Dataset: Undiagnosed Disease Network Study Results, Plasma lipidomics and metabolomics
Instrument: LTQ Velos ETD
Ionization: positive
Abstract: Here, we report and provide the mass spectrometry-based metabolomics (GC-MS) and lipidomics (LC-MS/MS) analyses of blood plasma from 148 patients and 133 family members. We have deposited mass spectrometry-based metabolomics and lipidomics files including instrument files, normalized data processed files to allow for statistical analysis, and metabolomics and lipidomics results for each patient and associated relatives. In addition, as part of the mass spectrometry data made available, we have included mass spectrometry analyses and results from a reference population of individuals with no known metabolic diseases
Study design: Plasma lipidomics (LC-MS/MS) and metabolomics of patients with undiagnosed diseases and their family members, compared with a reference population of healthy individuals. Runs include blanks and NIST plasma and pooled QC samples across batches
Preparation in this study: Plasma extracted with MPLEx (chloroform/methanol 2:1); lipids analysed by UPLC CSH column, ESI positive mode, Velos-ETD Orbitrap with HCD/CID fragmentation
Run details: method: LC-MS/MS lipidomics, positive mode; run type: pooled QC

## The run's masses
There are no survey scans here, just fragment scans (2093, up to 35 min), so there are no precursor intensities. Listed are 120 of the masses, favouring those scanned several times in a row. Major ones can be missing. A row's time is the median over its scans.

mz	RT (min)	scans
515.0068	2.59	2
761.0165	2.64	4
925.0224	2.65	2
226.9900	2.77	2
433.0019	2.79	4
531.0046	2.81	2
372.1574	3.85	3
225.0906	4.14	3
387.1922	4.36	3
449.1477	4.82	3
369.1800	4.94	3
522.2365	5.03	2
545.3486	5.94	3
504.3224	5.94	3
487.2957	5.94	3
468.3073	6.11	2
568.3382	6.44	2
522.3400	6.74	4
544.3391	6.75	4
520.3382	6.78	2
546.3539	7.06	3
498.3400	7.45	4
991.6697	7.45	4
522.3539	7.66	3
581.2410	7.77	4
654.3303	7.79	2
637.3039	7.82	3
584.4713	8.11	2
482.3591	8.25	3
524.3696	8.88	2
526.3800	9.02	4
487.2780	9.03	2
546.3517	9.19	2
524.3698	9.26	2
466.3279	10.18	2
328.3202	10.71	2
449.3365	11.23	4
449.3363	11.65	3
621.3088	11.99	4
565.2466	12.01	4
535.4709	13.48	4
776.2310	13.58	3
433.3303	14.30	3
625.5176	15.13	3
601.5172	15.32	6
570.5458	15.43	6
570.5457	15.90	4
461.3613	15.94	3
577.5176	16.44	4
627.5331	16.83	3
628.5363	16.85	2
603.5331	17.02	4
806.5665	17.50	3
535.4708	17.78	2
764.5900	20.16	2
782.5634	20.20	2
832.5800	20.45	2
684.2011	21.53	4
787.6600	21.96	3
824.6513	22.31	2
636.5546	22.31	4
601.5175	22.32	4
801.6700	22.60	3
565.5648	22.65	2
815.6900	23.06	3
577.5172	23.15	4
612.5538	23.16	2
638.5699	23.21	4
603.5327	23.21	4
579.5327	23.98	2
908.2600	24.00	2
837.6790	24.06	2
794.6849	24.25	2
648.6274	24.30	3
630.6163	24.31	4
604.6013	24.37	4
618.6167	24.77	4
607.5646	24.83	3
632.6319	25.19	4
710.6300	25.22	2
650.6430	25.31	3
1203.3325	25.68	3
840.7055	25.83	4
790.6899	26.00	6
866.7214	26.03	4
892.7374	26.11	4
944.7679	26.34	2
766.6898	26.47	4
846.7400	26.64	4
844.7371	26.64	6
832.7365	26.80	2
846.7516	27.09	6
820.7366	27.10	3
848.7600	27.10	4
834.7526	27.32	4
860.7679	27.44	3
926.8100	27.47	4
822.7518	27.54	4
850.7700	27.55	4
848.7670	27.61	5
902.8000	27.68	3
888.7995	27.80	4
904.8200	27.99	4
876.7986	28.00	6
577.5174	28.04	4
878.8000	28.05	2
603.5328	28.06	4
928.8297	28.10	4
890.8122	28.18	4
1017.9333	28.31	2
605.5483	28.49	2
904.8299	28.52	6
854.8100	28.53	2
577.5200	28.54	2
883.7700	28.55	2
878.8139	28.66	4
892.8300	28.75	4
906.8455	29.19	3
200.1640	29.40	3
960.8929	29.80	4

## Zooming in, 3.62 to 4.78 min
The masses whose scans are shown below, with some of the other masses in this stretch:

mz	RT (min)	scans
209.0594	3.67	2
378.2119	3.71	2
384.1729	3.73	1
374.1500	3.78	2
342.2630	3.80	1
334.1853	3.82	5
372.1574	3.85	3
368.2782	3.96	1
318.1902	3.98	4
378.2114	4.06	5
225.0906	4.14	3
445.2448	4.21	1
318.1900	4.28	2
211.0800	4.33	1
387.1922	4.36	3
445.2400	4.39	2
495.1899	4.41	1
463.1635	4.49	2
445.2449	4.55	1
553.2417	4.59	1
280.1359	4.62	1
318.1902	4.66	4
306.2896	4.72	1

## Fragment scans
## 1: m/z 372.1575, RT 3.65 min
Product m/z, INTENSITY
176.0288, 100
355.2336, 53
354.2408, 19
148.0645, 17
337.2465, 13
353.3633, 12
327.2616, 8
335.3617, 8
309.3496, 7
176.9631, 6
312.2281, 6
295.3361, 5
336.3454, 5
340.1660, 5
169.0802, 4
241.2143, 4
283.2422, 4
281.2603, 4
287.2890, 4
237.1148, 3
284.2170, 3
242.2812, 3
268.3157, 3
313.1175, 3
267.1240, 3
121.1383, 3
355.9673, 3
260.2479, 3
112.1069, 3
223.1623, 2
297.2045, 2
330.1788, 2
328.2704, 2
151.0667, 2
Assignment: Ion formula probably C16H26N3O5S+. A better scan would help confirm this.

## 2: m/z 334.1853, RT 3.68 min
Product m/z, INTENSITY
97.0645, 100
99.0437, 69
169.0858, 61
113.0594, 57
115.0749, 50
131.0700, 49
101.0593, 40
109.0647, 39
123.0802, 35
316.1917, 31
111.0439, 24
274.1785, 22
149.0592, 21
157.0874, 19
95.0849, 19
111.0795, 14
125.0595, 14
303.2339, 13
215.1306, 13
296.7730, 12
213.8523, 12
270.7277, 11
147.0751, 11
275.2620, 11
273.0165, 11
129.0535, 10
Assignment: Ion C15H28NO7+, likely [M+NH4]+ of C15H24O7; structure open. A better scan would help confirm this.
Peaks: 215.1306 = C14H17NO+• | 169.0858 = C9H13O3+ | 149.0592 = C9H9O2+ | 131.0700 = C6H11O3+ | 125.0595 = C7H9O2+ | 123.0802 = C8H11O+ | 115.0749 = C6H11O2+ | 113.0594 = C6H9O2+ | 111.0795 = C7H11O+ | 111.0439 = C6H7O2+ | 109.0647 = C7H9O+ | 101.0593 = C5H9O2+ | 99.0437 = C5H7O2+ | 97.0645 = C6H9O+ | 95.0849 = C7H11+

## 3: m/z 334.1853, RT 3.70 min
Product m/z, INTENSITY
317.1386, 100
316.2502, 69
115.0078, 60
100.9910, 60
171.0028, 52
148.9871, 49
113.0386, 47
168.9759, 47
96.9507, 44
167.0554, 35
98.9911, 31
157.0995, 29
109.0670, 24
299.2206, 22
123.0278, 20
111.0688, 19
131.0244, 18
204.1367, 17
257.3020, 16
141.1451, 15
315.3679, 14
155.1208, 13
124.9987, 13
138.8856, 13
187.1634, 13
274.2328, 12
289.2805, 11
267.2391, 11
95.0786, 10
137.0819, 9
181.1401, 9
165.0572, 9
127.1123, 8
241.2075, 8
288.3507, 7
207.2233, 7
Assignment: The ion is C15H28NO7+. A better scan would help confirm this. Much of the strong signal is not assigned to this ion.

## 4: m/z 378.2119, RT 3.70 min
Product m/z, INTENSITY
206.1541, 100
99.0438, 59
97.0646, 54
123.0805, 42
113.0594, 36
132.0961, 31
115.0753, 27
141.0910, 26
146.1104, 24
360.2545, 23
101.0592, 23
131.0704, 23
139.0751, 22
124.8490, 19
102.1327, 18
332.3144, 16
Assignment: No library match. Formula candidates: C17H32NO8+ 0.48. Fragments with one fitting formula: 141.0910 C8H13O2+, 131.0704 C6H11O3+, 123.0805 C8H11O+, 115.0753 C6H11O2+, 113.0594 C6H9O2+, 101.0592 C5H9O2+, 99.0438 C5H7O2+, 97.0646 C6H9O+.

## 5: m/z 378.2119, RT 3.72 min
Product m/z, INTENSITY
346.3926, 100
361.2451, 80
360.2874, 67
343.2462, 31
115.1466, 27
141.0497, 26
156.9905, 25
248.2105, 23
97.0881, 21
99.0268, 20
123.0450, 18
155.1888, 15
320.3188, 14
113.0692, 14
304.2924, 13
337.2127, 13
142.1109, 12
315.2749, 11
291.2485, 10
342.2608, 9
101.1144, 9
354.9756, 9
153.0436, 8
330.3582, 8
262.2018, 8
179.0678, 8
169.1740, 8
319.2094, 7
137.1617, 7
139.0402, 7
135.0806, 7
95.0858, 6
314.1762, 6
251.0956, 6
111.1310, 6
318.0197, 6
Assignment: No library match. No confident formula. Fragments with one fitting formula: 135.0806 C9H11O+, 95.0858 C7H11+.

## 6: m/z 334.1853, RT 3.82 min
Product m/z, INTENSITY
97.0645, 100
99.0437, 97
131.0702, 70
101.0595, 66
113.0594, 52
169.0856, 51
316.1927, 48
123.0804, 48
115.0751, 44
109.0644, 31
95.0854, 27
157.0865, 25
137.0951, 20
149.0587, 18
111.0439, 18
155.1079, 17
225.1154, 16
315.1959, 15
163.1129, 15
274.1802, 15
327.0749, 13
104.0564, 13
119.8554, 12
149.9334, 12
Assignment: Ion C15H28NO7+, likely [M+NH4]+ of C15H24O7; structure open. A better scan would help confirm this.
Peaks: 169.0856 = C9H13O3+ | 157.0865 = C8H13O3+ | 149.0587 = C9H9O2+ | 137.0951 = C9H13O+ | 131.0702 = C6H11O3+ | 123.0804 = C8H11O+ | 115.0751 = C6H11O2+ | 113.0594 = C6H9O2+ | 111.0439 = C6H7O2+ | 109.0644 = C7H9O+ | 101.0595 = C5H9O2+ | 99.0437 = C5H7O2+ | 97.0645 = C6H9O+ | 95.0854 = C7H11+

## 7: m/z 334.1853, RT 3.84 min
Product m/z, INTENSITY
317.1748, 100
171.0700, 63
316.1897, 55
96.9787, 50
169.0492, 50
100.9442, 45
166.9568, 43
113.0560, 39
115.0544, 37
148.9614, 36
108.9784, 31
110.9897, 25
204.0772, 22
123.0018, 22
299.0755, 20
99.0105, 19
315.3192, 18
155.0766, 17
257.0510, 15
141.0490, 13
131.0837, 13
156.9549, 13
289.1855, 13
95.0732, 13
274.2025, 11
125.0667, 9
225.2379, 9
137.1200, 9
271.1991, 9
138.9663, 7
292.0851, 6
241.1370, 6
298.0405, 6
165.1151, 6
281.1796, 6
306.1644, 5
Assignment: The ion is C15H28NO7+. A better scan would help confirm this. Much of the strong signal is not assigned to this ion.

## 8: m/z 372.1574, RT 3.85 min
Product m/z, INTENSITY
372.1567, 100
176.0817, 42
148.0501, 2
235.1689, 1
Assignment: Best structure, with high confidence: Trazodone, O=c1n(CCCN2CCN(c3cccc(Cl)c3)CC2)nc2ccccn12 (C19H22ClN5O, [M+H]+).
Peaks: 372.1567 = C19H23ClN5O+ precursor | 176.0817 = C9H10N3O+ from *CCCn1nc2ccccn2c1=O | 148.0501 = C7H6N3O+ from *Cn1nc2ccccn2c1=O
Possible structures for C19H22ClN5O [M+H]+ (probability): Trazodone, O=c1n(CCCN2CCN(c3cccc(Cl)c3)CC2)nc2ccccn12: 90% | other: 10%

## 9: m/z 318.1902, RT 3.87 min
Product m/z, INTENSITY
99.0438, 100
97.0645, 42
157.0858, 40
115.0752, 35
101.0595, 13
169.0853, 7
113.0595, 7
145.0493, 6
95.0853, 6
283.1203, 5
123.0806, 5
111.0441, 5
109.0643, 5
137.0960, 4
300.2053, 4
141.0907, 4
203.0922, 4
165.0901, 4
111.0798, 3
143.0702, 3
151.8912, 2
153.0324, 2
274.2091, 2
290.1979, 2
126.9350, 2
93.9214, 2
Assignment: Ion C15H28NO6+, likely [M+NH4]+ of C15H24O6; structure open.
Peaks: 169.0853 = C9H13O3+ | 157.0858 = C8H13O3+ | 145.0493 = C6H9O4+ | 141.0907 = C8H13O2+ | 137.0960 = C9H13O+ | 123.0806 = C8H11O+ | 115.0752 = C6H11O2+ | 113.0595 = C6H9O2+ | 111.0441 = C6H7O2+ | 109.0643 = C7H9O+ | 101.0595 = C5H9O2+ | 99.0438 = C5H7O2+ | 97.0645 = C6H9O+ | 95.0853 = C7H11+

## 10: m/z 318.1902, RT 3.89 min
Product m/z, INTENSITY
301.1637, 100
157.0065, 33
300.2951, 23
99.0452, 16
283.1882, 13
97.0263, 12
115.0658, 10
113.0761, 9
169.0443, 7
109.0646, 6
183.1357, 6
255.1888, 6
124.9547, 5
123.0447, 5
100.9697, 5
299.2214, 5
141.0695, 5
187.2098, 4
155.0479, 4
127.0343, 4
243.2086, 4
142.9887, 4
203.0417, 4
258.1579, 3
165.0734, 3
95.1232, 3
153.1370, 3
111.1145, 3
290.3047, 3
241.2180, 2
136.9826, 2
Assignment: Ion formula probably C15H28NO6+.
Peaks: 301.1637 = C15H25O6+ loss of NH3 | 141.0695 = C11H9+ | 123.0447 = C7H7O2+ | 109.0646 = C7H9O+

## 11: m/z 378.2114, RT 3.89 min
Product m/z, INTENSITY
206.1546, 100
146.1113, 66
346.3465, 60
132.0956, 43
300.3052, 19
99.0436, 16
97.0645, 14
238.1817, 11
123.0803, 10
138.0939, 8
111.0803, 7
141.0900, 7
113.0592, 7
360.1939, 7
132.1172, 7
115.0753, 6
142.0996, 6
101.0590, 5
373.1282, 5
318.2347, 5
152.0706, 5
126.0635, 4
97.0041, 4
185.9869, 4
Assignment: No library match. No confident formula. Fragments with one fitting formula: 123.0803 C8H11O+, 115.0753 C6H11O2+, 113.0592 C6H9O2+, 111.0803 C7H11O+, 99.0436 C5H7O2+, 97.0645 C6H9O+.

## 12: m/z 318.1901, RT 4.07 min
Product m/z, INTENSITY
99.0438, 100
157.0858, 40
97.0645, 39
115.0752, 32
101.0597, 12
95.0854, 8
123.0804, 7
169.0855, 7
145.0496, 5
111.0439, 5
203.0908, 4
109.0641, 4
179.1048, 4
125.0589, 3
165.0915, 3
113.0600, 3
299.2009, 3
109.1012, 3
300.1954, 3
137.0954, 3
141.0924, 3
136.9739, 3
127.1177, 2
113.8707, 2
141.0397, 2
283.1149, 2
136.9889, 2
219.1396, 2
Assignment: Ion C15H28NO6+, likely [M+NH4]+ of C15H24O6; structure open.
Peaks: 203.0908 = C9H15O5+ | 169.0855 = C9H13O3+ | 157.0858 = C8H13O3+ | 145.0496 = C6H9O4+ | 123.0804 = C8H11O+ | 115.0752 = C6H11O2+ | 111.0439 = C6H7O2+ | 109.0641 = C7H9O+ | 101.0597 = C5H9O2+ | 99.0438 = C5H7O2+ | 97.0645 = C6H9O+ | 95.0854 = C7H11+

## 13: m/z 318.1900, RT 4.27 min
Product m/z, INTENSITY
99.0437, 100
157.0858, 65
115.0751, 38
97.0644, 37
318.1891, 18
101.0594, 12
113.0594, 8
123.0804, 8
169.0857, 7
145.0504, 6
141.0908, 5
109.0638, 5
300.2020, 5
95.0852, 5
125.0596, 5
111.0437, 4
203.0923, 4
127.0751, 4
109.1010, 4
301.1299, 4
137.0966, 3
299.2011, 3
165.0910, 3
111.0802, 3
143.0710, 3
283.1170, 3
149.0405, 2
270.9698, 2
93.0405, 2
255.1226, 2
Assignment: Ion C15H28NO6+, likely [M+NH4]+ of C15H24O6; structure open.
Peaks: 318.1891 = C15H28NO6+ precursor | 203.0923 = C9H15O5+ | 169.0857 = C9H13O3+ | 157.0858 = C8H13O3+ | 145.0504 = C6H9O4+ | 141.0908 = C8H13O2+ | 127.0751 = C7H11O2+ | 125.0596 = C7H9O2+ | 123.0804 = C8H11O+ | 115.0751 = C6H11O2+ | 113.0594 = C6H9O2+ | 111.0437 = C6H7O2+ | 101.0594 = C5H9O2+ | 99.0437 = C5H7O2+ | 97.0644 = C6H9O+ | 95.0852 = C7H11+

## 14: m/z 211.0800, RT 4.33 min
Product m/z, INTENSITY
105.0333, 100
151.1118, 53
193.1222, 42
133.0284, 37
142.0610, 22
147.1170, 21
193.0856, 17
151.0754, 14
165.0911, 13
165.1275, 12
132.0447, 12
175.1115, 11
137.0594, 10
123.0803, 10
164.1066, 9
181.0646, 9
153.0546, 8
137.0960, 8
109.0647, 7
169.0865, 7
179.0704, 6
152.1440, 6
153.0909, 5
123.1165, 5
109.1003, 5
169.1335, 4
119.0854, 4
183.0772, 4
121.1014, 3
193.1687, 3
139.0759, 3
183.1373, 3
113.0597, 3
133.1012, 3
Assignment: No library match. No confident formula. Fragments with one fitting formula: 165.0911 C10H13O2+, 151.1118 C10H15O+, 151.0754 C9H11O2+, 147.1170 C11H15+, 142.0610 C5H8N3O2+, 137.0960 C9H13O+, 123.0803 C8H11O+, 109.0647 C7H9O+.

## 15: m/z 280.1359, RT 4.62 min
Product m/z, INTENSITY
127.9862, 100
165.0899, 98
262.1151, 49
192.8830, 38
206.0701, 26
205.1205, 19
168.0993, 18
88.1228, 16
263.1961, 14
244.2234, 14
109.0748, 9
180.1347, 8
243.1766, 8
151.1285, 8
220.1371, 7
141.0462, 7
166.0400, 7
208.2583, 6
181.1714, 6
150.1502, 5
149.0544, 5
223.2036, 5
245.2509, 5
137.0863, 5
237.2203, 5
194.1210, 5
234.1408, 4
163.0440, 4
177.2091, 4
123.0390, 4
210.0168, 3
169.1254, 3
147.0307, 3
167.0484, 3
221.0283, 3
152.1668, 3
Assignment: The ion is C15H22NO2S+. A better scan would help confirm this. Much of the strong signal is not assigned to this ion.

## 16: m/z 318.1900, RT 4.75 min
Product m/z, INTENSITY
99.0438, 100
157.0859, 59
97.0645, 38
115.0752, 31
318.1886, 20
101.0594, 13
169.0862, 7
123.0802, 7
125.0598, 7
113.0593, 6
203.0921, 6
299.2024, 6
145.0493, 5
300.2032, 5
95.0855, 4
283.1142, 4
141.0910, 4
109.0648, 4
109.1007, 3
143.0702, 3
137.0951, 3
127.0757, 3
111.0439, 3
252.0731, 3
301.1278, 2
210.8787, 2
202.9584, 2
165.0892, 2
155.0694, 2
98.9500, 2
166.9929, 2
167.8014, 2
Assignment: Ion C15H28NO6+, likely [M+NH4]+ of C15H24O6; structure open.
Peaks: 318.1886 = C15H28NO6+ precursor | 203.0921 = C9H15O5+ | 169.0862 = C9H13O3+ | 157.0859 = C8H13O3+ | 145.0493 = C6H9O4+ | 125.0598 = C7H9O2+ | 123.0802 = C8H11O+ | 115.0752 = C6H11O2+ | 113.0593 = C6H9O2+ | 101.0594 = C5H9O2+ | 99.0438 = C5H7O2+ | 97.0645 = C6H9O+ | 95.0855 = C7H11+

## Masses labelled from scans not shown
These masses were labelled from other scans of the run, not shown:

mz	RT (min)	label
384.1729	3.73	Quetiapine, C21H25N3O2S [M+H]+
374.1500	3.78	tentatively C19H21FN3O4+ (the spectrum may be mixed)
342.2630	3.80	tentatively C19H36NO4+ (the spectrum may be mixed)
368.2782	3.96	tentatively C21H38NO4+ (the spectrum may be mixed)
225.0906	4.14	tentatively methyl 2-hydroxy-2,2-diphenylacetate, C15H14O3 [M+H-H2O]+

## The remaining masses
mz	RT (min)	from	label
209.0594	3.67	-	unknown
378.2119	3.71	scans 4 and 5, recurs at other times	unknown (perhaps background, or a peak's tail)
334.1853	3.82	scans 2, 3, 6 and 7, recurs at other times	probably C15H24O7 [M+NH4]+ (perhaps background, or a peak's tail)
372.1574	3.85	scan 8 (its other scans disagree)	Trazodone, C19H22ClN5O [M+H]+
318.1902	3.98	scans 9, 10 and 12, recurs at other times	probably C15H24O6 [M+NH4]+ (perhaps background, or a peak's tail)
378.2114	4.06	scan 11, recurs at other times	unknown (perhaps background, or a peak's tail)
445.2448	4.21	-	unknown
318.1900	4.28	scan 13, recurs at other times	probably C15H24O6 [M+NH4]+ (perhaps background, or a peak's tail)
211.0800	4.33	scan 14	unknown
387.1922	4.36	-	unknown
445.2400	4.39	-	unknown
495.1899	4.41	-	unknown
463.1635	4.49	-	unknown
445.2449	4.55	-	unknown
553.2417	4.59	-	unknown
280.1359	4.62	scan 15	probably C15H22NO2S+ (the spectrum may be mixed)
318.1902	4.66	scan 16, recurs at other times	probably C15H24O6 [M+NH4]+ (perhaps background, or a peak's tail)
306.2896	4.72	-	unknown